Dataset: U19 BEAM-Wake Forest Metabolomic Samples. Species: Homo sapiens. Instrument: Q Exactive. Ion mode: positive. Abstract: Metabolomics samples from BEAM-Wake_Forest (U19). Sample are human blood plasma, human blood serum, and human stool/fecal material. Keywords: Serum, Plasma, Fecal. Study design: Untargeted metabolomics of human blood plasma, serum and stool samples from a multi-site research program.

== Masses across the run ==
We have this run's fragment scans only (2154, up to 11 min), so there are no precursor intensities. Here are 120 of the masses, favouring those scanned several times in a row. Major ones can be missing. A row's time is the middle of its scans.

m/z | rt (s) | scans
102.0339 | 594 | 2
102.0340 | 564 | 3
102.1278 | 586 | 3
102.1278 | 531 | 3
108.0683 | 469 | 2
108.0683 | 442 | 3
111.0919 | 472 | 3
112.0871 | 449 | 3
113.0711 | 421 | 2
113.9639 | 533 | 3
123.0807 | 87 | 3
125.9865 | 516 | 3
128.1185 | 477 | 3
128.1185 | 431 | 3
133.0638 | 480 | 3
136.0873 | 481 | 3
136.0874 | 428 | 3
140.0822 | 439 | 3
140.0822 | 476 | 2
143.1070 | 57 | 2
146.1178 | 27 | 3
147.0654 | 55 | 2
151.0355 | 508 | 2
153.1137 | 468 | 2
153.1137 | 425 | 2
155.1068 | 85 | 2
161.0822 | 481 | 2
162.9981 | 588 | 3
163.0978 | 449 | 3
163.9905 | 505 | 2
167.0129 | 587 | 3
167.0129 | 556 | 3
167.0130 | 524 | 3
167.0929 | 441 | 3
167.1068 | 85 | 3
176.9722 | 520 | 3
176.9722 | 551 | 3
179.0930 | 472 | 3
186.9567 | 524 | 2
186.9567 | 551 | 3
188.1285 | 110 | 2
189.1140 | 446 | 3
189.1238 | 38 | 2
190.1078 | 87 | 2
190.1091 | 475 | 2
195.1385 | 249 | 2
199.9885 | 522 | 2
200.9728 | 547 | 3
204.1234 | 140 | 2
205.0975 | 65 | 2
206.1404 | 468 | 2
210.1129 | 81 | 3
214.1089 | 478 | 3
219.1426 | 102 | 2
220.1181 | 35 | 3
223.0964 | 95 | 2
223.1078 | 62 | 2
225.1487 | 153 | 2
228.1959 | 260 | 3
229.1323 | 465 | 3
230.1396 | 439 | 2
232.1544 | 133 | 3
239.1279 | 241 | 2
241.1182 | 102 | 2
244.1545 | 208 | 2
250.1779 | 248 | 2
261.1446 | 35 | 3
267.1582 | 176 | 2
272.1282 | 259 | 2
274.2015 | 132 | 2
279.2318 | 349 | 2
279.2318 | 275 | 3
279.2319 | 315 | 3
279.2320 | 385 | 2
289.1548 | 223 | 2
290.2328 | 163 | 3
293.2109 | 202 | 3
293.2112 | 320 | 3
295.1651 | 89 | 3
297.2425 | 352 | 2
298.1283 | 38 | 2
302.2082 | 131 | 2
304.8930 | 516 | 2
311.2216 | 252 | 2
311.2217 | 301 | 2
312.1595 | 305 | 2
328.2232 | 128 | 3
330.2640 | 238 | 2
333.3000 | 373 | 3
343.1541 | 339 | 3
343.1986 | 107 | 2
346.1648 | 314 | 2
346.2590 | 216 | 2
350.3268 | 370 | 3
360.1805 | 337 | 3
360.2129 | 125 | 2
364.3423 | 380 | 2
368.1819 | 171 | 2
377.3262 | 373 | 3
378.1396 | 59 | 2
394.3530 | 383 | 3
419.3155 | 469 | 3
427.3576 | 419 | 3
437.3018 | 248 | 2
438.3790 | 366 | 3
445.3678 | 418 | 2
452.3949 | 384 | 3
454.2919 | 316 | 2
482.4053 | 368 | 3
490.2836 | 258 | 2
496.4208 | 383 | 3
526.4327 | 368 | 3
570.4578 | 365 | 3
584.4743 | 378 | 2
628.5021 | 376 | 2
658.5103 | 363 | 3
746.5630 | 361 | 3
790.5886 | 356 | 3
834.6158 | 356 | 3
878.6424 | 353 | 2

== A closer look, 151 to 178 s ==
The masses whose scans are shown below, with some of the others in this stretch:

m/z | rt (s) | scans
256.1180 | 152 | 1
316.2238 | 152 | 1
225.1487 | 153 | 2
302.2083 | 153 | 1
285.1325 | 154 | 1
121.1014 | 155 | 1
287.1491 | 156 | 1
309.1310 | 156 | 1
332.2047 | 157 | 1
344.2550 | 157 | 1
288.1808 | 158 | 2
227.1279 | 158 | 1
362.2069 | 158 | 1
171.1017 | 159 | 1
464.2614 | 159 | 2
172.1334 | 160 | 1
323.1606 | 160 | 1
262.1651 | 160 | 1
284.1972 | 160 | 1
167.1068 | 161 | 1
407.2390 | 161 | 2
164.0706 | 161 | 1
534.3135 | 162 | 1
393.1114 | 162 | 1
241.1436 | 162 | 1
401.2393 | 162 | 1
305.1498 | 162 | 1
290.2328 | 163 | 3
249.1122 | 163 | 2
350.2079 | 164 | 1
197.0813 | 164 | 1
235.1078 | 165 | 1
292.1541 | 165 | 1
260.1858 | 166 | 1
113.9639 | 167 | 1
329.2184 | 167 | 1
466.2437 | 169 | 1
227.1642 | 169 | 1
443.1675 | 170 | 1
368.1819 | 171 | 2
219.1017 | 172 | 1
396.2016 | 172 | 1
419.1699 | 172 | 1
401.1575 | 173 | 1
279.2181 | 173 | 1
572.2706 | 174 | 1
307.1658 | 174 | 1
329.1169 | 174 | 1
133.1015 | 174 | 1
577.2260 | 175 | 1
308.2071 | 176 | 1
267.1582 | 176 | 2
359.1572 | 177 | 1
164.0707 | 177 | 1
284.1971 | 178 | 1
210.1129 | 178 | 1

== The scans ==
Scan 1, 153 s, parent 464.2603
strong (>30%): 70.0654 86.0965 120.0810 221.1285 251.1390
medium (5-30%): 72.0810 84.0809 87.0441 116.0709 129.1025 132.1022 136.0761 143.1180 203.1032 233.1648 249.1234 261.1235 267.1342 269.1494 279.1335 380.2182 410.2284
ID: Ranked ion formulas (unconfirmed): C20H38N3O9+, score 0.23. By mass alone: 143.1180 C7H15N2O+, 136.0761 C8H10NO+, 132.1022 C6H14NO2+, 129.1025 C6H13N2O+, 120.0810 C8H10N+, 116.0709 C5H10NO2+, 87.0441 C4H7O2+, 86.0965 C5H12N+, 84.0809 C5H10N+, 72.0810 C4H10N+, 70.0654 C4H8N+. Possible markers: 120.0810 (phenylalanine immonium), 86.0965 (leucine or isoleucine immonium), 84.0809 (lysine or pipecolate immonium).

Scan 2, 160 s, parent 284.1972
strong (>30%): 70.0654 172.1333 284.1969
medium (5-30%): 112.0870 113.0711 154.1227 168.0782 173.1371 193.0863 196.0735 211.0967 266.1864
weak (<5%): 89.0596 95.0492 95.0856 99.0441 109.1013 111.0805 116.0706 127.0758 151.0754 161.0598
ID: Ion formula probably C14H26N3O3+.
Peak formulas, by exact mass:
  70.0654: C4H8N+
  95.0492: C6H7O+ loss of C8H19N3O2
  95.0856: C7H11+ loss of C7H15N3O3
  99.0441: C5H7O2+ loss of C9H19N3O
  109.1013: C8H13+ loss of C6H13N3O3
  111.0805: C7H11O+ loss of C7H15N3O2
  112.0870: C5H10N3+ loss of C9H16O3
  113.0711: C5H9N2O+ loss of C9H17NO2
  116.0706: C5H10NO2+ loss of C9H16N2O
  127.0758: C7H11O2+ loss of C7H15N3O
  151.0754: C9H11O2+ loss of C5H15N3O
  154.1227: C9H16NO+ loss of C5H10N2O2
  168.0782: C9H12O3+•
  172.1333: C9H18NO2+ loss of C5H8N2O
  266.1864: C14H24N3O2+ loss of H2O
  284.1969: C14H26N3O3+ precursor

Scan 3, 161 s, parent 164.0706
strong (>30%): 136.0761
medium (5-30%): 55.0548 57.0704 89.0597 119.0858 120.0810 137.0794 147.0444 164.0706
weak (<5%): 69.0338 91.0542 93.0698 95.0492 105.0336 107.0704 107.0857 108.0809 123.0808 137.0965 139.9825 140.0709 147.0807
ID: Composition C9H10NO2+; not identified further.
Peak formulas, by exact mass:
  55.0548: C4H7+ loss of C5H3NO2
  91.0542: C7H7+ loss of C2H3NO2
  120.0810: C8H10N+ loss of CO2
  136.0761: C8H10NO+ loss of CO
  147.0444: C9H7O2+ loss of NH3
  164.0706: C9H10NO2+ precursor
Chance of each structure for C9H11NO3 [M+H-H2O]+:
  Tyrosine, NC(Cc1ccc(O)cc1)C(=O)O (15%)
  none of these (85%)

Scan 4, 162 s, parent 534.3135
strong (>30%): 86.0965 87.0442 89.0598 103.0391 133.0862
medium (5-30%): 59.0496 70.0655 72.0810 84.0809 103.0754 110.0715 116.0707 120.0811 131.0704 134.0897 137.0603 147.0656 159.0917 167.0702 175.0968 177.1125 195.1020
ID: Ion formula probably C22H48NO13+.
Peak formulas, by exact mass:
  59.0496: C3H7O+
  87.0442: C4H7O2+
  89.0598: C4H9O2+
  103.0391: C4H7O3+
  103.0754: C5H11O2+
  131.0704: C6H11O3+
  133.0862: C6H13O3+
  137.0603: C8H9O2+
  147.0656: C6H11O4+
  167.0702: C9H11O3+
  175.0968: C8H15O4+
  177.1125: C8H17O4+
  195.1020: C11H15O3+

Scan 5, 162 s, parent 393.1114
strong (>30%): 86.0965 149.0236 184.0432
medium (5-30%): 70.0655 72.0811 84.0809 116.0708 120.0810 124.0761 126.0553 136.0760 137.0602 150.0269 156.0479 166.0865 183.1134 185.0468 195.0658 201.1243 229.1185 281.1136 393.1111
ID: Ion formula probably C18H21N2O6S+.
Peak formulas, by exact mass:
  70.0655: C4H8N+
  72.0811: C4H10N+
  84.0809: C5H10N+
  86.0965: C5H12N+
  116.0708: C5H10NO2+
  120.0810: C8H10N+
  124.0761: C7H10NO+
  126.0553: C6H8NO2+
  136.0760: C8H10NO+
  137.0602: C8H9O2+
  149.0236: C8H5O3+
  156.0479: C7H10NOS+
  166.0865: C9H12NO2+
  183.1134: C9H15N2O2+
  184.0432: C8H10NO2S+
  195.0658: C10H11O4+ loss of C8H10N2O2S
  229.1185: C10H17N2O4+ loss of C8H4O2S
  281.1136: C13H17N2O5+ loss of C5H4OS
  393.1111: C18H21N2O6S+ precursor

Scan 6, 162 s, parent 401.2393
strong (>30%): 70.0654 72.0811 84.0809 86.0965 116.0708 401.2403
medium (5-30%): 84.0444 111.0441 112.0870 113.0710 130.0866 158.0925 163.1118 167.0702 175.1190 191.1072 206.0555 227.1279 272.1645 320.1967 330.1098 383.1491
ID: Ion formula probably C18H33N4O6+.
Peak formulas, by exact mass:
  70.0654: C4H8N+
  72.0811: C4H10N+
  84.0444: C4H6NO+
  84.0809: C5H10N+
  86.0965: C5H12N+
  111.0441: C6H7O2+
  112.0870: C5H10N3+
  113.0710: C5H9N2O+
  116.0708: C5H10NO2+
  130.0866: C6H12NO2+
  158.0925: C6H12N3O2+
  163.1118: C11H15O+
  167.0702: C9H11O3+
  175.1190: C6H15N4O2+
  191.1072: C12H15O2+
  206.0555: C9H8N3O3+
  227.1279: C12H19O4+ loss of C6H14N4O2
  272.1645: C17H22NO2+
  320.1967: C17H26N3O3+
  401.2403: C18H33N4O6+ precursor
Chance of each structure for C18H29N3O6 [M+NH4]+:
  CCCNC(=O)C1OC1C(=O)NC(C(=O)N1CCCC1C(=O)O)C(C)CC (14%)
  none of these (86%)

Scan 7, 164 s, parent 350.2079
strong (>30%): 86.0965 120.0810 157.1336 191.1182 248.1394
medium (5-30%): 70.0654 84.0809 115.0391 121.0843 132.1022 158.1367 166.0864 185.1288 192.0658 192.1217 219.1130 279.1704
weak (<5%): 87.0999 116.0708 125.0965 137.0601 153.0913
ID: Ion C18H28N3O4+, likely [M+H]+ of C18H27N3O4; structure open.
Peak formulas, by exact mass:
  70.0654: C4H8N+
  84.0809: C5H10N+
  86.0965: C5H12N+
  115.0391: C5H7O3+
  116.0708: C5H10NO2+
  120.0810: C8H10N+
  125.0965: C8H13O+
  132.1022: C6H14NO2+
  137.0601: C8H9O2+
  153.0913: C9H13O2+ loss of C9H15N3O2
  157.1336: C8H17N2O+ loss of C10H11NO3
  166.0864: C9H12NO2+ loss of C9H16N2O2
  185.1288: C9H17N2O2+ loss of C9H11NO2
  191.1182: C11H15N2O+ loss of C7H13NO3
  192.0658: C10H10NO3+ loss of C8H18N2O
  219.1130: C12H15N2O2+ loss of C6H13NO2
  248.1394: C13H18N3O2+ loss of C5H10O2
  279.1704: C15H23N2O3+ loss of C3H5NO
Chance of each structure for C18H27N3O4 [M+H]+:
  Ala-Phe-Leu, CC(C)CC(NC(=O)C(Cc1ccccc1)NC(=O)C(C)N)C(=O)O (16%)
  Ala-Phe-Ile, CCC(C)C(NC(=O)C(Cc1ccccc1)NC(=O)C(C)N)C(=O)O (12%)
  none of these (72%)

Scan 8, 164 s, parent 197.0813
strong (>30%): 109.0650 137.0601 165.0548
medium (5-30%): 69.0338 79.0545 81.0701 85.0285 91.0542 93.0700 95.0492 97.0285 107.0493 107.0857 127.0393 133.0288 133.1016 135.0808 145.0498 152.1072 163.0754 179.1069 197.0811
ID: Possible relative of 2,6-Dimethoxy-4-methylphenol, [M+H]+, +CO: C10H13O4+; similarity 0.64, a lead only. Ranked ion formulas (unconfirmed): C10H13O4+, score 0.89. The first would be C10H12O4 as [M+H]+. Assuming C10H13O4+: peaks explained: 165.0548 C9H9O3+, 145.0498 C6H9O4+, 137.0601 C8H9O2+, 135.0808 C9H11O+, 133.0288 C8H5O2+, 127.0393 C6H7O3+, 109.0650 C7H9O+, 107.0857 C8H11+, 107.0493 C7H7O+, 97.0285 C5H5O2+, 95.0492 C6H7O+, 93.0700 C7H9+, 91.0542 C7H7+, 85.0285 C4H5O2+, 81.0701 C6H9+, 79.0545 C6H7+, 69.0338 C4H5O+. Neutral losses: CH4O to 165.0548, C2H4O2 to 137.0601.

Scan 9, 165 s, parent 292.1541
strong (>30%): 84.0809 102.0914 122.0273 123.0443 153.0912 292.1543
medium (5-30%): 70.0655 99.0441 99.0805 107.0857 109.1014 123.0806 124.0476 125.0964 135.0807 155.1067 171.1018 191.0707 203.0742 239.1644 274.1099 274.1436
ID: Neutral losses: H2O to 274.1436. By mass alone: 171.1018 C9H15O3+, 155.1067 C9H15O2+, 153.0912 C9H13O2+, 135.0807 C9H11O+, 125.0964 C8H13O+, 123.0806 C8H11O+, 123.0443 C7H7O2+, 109.1014 C8H13+, 107.0857 C8H11+, 102.0914 C5H12NO+, 99.0805 C6H11O+, 99.0441 C5H7O2+, 84.0809 C5H10N+, 70.0655 C4H8N+. Possible markers: 84.0809 (lysine or pipecolate immonium).

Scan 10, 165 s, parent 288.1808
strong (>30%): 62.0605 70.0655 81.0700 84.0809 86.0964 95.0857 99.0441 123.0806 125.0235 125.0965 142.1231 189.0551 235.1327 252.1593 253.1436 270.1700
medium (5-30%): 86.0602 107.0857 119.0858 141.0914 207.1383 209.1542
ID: Composition C14H26NO5+; not identified further.
Peak formulas, by exact mass:
  62.0605: C2H8NO+
  70.0655: C4H8N+
  81.0700: C6H9+
  84.0809: C5H10N+
  86.0602: C4H8NO+
  86.0964: C5H12N+
  95.0857: C7H11+ loss of C7H15NO5
  99.0441: C5H7O2+ loss of C9H19NO3
  107.0857: C8H11+ loss of C6H15NO5
  119.0858: C9H11+
  123.0806: C8H11O+ loss of C6H15NO4
  125.0235: C6H5O3+
  125.0965: C8H13O+ loss of C6H13NO4
  141.0914: C8H13O2+ loss of C6H13NO3
  142.1231: C8H16NO+ loss of C6H10O4
  207.1383: C13H19O2+
  209.1542: C13H21O2+ loss of CH5NO3
  235.1327: C14H19O3+ loss of 2 H2O + NH3
  252.1593: C14H22NO3+ loss of 2 H2O
  253.1436: C14H21O4+ loss of H2O + NH3
  270.1700: C14H24NO4+ loss of H2O

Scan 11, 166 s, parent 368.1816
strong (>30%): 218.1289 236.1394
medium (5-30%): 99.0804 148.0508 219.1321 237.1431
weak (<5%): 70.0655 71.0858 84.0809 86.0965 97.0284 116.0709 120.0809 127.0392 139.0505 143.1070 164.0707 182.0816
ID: Ion C17H26N3O6+, likely [M+H]+ of C17H25N3O6; structure open. Class: Pyrimidine nucleosides.
Peak formulas, by exact mass:
  70.0655: C4H8N+
  99.0804: C6H11O+
  143.1070: C8H15O2+
  148.0508: C7H6N3O+
  218.1289: C12H16N3O+ loss of C5H10O5
  236.1394: C12H18N3O2+ loss of C5H8O4
Chance of each structure for C17H25N3O6 [M+H]+:
  CCCCCC(O)c1cnc2ccn(C3OC(CO)C(O)C3O)c(=O)n12 (in silico) (15%)
  none of these (85%)

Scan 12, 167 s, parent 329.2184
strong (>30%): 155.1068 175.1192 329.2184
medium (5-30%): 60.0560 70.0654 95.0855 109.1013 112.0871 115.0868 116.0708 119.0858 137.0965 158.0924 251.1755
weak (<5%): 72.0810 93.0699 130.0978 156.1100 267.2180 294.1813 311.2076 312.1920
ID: Level 3: related to the [M+H]+ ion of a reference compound, CCCC=CC(=O)NC(CCCNC(=N)N)C(=O)O, with +C3H6O (+58.0419 Da). Formula C15H28N4O4, [M+H]+. The link is tentative.
Peak formulas, by exact mass:
  70.0654: C4H8N+
  72.0810: C4H10N+
  112.0871: C5H10N3+
  115.0868: C5H11N2O+
  116.0708: C5H10NO2+
  130.0978: C5H12N3O+ loss of C10H17NO3
  137.0965: C9H13O+ loss of C6H16N4O3
  155.1068: C9H15O2+ loss of C6H14N4O2
  158.0924: C6H12N3O2+ loss of C9H17NO2
  175.1192: C6H15N4O2+ loss of C9H14O2
  251.1755: C14H23N2O2+ loss of CH6N2O2
  311.2076: C15H27N4O3+ loss of H2O
  312.1920: C15H26N3O4+ loss of NH3
  329.2184: C15H29N4O4+ precursor

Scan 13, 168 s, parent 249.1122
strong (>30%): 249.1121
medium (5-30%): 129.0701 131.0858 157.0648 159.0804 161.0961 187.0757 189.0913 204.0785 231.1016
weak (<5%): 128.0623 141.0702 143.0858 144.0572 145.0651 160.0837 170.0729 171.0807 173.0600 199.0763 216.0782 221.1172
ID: Composition C14H17O4+; not identified further.
Peak formulas, by exact mass:
  129.0701: C10H9+ loss of C4H8O4
  131.0858: C10H11+ loss of C4H6O4
  141.0702: C11H9+ loss of C3H8O4
  143.0858: C11H11+ loss of C3H6O4
  144.0572: C10H8O+•
  145.0651: C10H9O+ loss of C4H8O3
  157.0648: C11H9O+ loss of C3H8O3
  159.0804: C11H11O+ loss of C3H6O3
  161.0961: C11H13O+ loss of C3H4O3
  170.0729: C12H10O+•
  171.0807: C12H11O+ loss of C2H6O3
  173.0600: C11H9O2+ loss of C3H8O2
  187.0757: C12H11O2+ loss of C2H6O2
  189.0913: C12H13O2+ loss of C2H4O2
  199.0763: C13H11O2+
  204.0785: C12H12O3+•
  216.0782: C13H12O3+•
  221.1172: C13H17O3+ loss of CO
  231.1016: C14H15O3+ loss of H2O
  249.1121: C14H17O4+ precursor

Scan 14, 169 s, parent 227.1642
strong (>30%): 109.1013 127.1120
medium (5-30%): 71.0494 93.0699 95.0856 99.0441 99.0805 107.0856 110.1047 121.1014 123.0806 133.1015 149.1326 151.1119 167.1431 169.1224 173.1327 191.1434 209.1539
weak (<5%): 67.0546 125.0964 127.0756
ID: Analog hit: 6-[(2Z)-pent-2-en-1-yl]oxan-2-one | CCC=CCC1CCCC(=O)O1 | [M+H]+ | delta +58.0419 | +C3H6O. That gives C13H22O3 ([M+H]+). The formula is firmer than the structure.
Peak formulas, by exact mass:
  67.0546: C5H7+ loss of C8H16O3
  71.0494: C4H7O+ loss of C9H16O2
  93.0699: C7H9+ loss of C6H14O3
  95.0856: C7H11+ loss of C6H12O3
  99.0441: C5H7O2+ loss of C8H16O
  107.0856: C8H11+ loss of C5H12O3
  109.1013: C8H13+ loss of C5H10O3
  123.0806: C8H11O+ loss of C5H12O2
  125.0964: C8H13O+ loss of C5H10O2
  127.0756: C7H11O2+ loss of C6H12O
  127.1120: C8H15O+ loss of C5H8O2
  133.1015: C10H13+
  151.1119: C10H15O+ loss of C3H8O2
  167.1431: C11H19O+ loss of C2H4O2
  169.1224: C10H17O2+ loss of C3H6O
  191.1434: C13H19O+ loss of 2 H2O
  209.1539: C13H21O2+ loss of H2O

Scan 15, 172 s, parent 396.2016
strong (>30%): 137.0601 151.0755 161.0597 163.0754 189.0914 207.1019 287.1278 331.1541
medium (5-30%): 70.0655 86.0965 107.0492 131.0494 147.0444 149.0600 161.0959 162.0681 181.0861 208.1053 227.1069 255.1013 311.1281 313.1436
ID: Composition C20H30NO7+; not identified further.
Peak formulas, by exact mass:
  107.0492: C7H7O+
  131.0494: C9H7O+
  137.0601: C8H9O2+
  147.0444: C9H7O2+
  149.0600: C9H9O2+
  151.0755: C9H11O2+
  161.0597: C10H9O2+
  161.0959: C11H13O+
  162.0681: C10H10O2+•
  163.0754: C10H11O2+
  181.0861: C10H13O3+
  189.0914: C12H13O2+
  207.1019: C12H15O3+ loss of C8H15NO4
  287.1278: C17H19O4+
  311.1281: C19H19O4+
  313.1436: C19H21O4+
  331.1541: C19H23O5+

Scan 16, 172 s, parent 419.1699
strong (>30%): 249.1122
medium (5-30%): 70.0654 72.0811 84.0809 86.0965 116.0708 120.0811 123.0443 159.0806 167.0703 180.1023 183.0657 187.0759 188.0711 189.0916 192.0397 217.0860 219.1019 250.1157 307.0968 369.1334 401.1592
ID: By mass alone: 123.0443 C7H7O2+, 120.0811 C8H10N+, 116.0708 C5H10NO2+, 86.0965 C5H12N+, 84.0809 C5H10N+, 72.0811 C4H10N+, 70.0654 C4H8N+. Possible markers: 86.0965 (leucine or isoleucine immonium), 70.0654 (proline immonium).

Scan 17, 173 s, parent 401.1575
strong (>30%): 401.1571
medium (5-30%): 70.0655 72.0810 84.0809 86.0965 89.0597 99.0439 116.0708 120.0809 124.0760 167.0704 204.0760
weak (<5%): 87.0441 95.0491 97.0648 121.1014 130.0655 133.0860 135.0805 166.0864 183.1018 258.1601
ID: By mass alone: 135.0805 C9H11O+, 133.0860 C6H13O3+, 130.0655 C9H8N+, 124.0760 C7H10NO+, 121.1014 C9H13+, 120.0809 C8H10N+, 116.0708 C5H10NO2+, 99.0439 C5H7O2+, 97.0648 C6H9O+, 95.0491 C6H7O+, 89.0597 C4H9O2+, 87.0441 C4H7O2+, 86.0965 C5H12N+, 84.0809 C5H10N+, 72.0810 C4H10N+, 70.0655 C4H8N+. Possible markers: 133.0860 (polyethylene glycol unit), 120.0809 (phenylalanine immonium), 89.0597 (polyethylene glycol unit).

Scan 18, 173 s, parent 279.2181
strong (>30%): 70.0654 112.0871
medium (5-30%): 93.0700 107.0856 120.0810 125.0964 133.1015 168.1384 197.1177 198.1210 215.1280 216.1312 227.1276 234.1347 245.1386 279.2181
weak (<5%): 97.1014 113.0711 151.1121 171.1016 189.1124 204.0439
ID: Ranked ion formulas (unconfirmed): C15H27N4O+, score 0.29. By mass alone: 168.1384 C10H18NO+, 120.0810 C8H10N+, 112.0871 C5H10N3+, 70.0654 C4H8N+. Possible markers: 70.0654 (proline immonium).

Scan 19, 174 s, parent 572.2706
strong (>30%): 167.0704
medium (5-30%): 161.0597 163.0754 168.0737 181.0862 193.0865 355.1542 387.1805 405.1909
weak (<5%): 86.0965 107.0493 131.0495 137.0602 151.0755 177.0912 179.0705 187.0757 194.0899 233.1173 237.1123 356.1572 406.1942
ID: Tentatively Ssioriside, COc1cc(CC(CO)C(COC2OCC(O)C(O)C2O)Cc2cc(OC)c(O)c(OC)c2)cc(OC)c1O or a related isomer (C27H38O12, [M+NH4]+). Class: Lignan glycosides.
Peak formulas, by exact mass:
  151.0755: C9H11O2+
  161.0597: C10H9O2+
  163.0754: C10H11O2+
  167.0704: C9H11O3+
  177.0912: C11H13O2+
  179.0705: C10H11O3+
  181.0862: C10H13O3+
  193.0865: C11H13O3+
  233.1173: C14H17O3+
  237.1123: C13H17O4+
  405.1909: C22H29O7+ loss of C5H13NO5

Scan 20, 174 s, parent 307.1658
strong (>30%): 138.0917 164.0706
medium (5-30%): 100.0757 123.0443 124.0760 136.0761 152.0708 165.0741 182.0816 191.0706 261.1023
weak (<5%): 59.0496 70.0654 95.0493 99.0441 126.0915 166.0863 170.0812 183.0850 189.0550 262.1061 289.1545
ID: Ion formula probably C16H23N2O4+.
Peak formulas, by exact mass:
  100.0757: C5H10NO+
  123.0443: C7H7O2+ loss of C9H16N2O2
  124.0760: C7H10NO+ loss of C9H13NO3
  126.0915: C7H12NO+ loss of C9H11NO3
  136.0761: C8H10NO+ loss of C8H13NO3
  138.0917: C8H12NO+ loss of C8H11NO3
  152.0708: C8H10NO2+ loss of C8H13NO2
  164.0706: C9H10NO2+ loss of C7H13NO2
  170.0812: C8H12NO3+ loss of C8H11NO
  182.0816: C9H12NO3+ loss of C7H11NO
  191.0706: C11H11O3+ loss of C5H12N2O

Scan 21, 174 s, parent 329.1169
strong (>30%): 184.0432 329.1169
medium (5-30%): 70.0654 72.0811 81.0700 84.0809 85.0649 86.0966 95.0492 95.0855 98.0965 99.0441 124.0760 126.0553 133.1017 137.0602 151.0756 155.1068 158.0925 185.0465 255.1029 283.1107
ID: Ion C14H21N2O5S+, likely [M+H]+ of C14H20N2O5S; structure open.
Peak formulas, by exact mass:
  70.0654: C4H8N+
  72.0811: C4H10N+
  81.0700: C6H9+
  84.0809: C5H10N+
  85.0649: C5H9O+
  86.0966: C5H12N+
  95.0492: C6H7O+
  95.0855: C7H11+
  98.0965: C6H12N+
  99.0441: C5H7O2+
  124.0760: C7H10NO+
  126.0553: C6H8NO2+
  133.1017: C10H13+ loss of C4H8N2O5S
  137.0602: C8H9O2+ loss of C6H12N2O3S
  151.0756: C9H11O2+ loss of C5H10N2O3S
  155.1068: C9H15O2+ loss of C5H6N2O3S
  184.0432: C8H10NO2S+ loss of C6H11NO3
  283.1107: C13H19N2O3S+ loss of CH2O2
  329.1169: C14H21N2O5S+ precursor

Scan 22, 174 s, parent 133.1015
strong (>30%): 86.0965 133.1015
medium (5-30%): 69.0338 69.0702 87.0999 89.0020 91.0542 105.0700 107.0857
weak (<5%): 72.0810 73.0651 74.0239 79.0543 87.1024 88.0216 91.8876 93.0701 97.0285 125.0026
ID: Neutral losses: C2H4 to 105.0700. By mass alone: 107.0857 C8H11+, 105.0700 C8H9+, 91.0542 C7H7+.

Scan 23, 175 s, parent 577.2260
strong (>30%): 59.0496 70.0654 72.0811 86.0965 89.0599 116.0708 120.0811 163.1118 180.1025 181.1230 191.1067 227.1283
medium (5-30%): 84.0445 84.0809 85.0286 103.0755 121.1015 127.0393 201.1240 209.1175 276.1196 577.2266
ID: Elutes with scan 19, and together they fit one molecule, C27H38O12, as [M+NH4]+ there and [M+Na]+ here. Without that clue: By mass alone: 163.1118 C11H15O+, 127.0393 C6H7O3+, 121.1015 C9H13+, 120.0811 C8H10N+, 116.0708 C5H10NO2+, 103.0755 C5H11O2+, 89.0599 C4H9O2+, 86.0965 C5H12N+, 85.0286 C4H5O2+, 84.0809 C5H10N+, 84.0445 C4H6NO+, 72.0811 C4H10N+, 70.0654 C4H8N+, 59.0496 C3H7O+. Possible markers: 120.0811 (phenylalanine immonium), 89.0599 (polyethylene glycol unit), 86.0965 (leucine or isoleucine immonium).

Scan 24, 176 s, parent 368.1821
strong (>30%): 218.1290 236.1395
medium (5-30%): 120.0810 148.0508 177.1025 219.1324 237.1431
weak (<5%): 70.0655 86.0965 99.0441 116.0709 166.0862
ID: Ion C17H26N3O6+, likely [M+H]+ of C17H25N3O6; structure open. Class: Pyrimidine nucleosides.
Peak formulas, by exact mass:
  120.0810: C8H10N+
  148.0508: C7H6N3O+
  177.1025: C10H13N2O+ loss of C7H13NO5
  218.1290: C12H16N3O+ loss of C5H10O5
  236.1395: C12H18N3O2+ loss of C5H8O4
Chance of each structure for C17H25N3O6 [M+H]+:
  CCCCCC(O)c1cnc2ccn(C3OC(CO)C(O)C3O)c(=O)n12 (in silico) (15%)
  none of these (85%)

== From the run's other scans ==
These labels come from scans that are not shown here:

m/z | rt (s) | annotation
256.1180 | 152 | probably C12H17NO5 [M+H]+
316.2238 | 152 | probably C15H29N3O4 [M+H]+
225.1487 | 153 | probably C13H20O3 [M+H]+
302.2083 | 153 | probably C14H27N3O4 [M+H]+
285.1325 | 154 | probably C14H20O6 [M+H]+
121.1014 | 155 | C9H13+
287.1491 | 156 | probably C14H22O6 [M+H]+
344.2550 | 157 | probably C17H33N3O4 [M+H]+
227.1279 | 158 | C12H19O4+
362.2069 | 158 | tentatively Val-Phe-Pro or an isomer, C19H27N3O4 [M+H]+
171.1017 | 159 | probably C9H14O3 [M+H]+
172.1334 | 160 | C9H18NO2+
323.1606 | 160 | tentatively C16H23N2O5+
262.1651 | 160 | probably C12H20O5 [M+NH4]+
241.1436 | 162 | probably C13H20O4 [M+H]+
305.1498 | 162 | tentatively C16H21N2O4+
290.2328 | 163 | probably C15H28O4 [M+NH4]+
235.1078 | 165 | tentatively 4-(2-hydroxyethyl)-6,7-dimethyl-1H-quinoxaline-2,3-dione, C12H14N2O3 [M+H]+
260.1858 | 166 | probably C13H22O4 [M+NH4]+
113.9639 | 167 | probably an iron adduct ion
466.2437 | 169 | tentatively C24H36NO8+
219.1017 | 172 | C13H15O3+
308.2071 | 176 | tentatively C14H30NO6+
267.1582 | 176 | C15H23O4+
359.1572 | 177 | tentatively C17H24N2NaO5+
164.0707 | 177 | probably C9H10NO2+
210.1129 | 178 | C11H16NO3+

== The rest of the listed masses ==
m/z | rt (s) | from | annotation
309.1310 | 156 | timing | probably [M+Na]+ of the molecule that gives 287.1491 (C14H22O6)
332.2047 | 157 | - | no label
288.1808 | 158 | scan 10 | C14H26NO5+
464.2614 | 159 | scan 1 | no label
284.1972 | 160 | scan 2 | tentatively C14H26N3O3+
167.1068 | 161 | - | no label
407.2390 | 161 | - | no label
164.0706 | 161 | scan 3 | C9H10NO2+
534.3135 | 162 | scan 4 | tentatively C22H48NO13+
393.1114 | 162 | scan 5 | tentatively C18H21N2O6S+
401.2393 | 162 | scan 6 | tentatively C18H33N4O6+
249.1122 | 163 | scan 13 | C14H17O4+
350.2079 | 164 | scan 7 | probably C18H27N3O4 [M+H]+
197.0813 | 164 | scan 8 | no label
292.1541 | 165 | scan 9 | no label
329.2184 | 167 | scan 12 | probably C15H28N4O4 [M+H]+
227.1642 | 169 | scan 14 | probably C13H22O3 [M+H]+
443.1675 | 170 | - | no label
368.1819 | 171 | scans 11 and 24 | probably C17H25N3O6 [M+H]+
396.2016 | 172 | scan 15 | C20H30NO7+
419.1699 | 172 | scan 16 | no label
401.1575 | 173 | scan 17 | no label
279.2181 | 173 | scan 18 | no label
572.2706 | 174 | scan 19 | tentatively Ssioriside or an isomer, C27H38O12 [M+NH4]+
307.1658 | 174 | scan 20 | tentatively C16H23N2O4+
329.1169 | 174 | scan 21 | probably C14H20N2O5S [M+H]+
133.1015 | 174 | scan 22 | no label
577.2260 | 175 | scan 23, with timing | probably [M+Na]+ of the molecule that gives 572.2706 (tentatively Ssioriside or an isomer)
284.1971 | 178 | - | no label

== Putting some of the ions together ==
- At 156 s, 2 masses probably come from one molecule, C14H22O6: 287.1491 [M+H]+ and 309.1310 [M+Na]+.
- At 174 s, 2 masses probably come from one molecule, tentatively Ssioriside or an isomer (C27H38O12): 572.2706 [M+NH4]+ and 577.2260 [M+Na]+.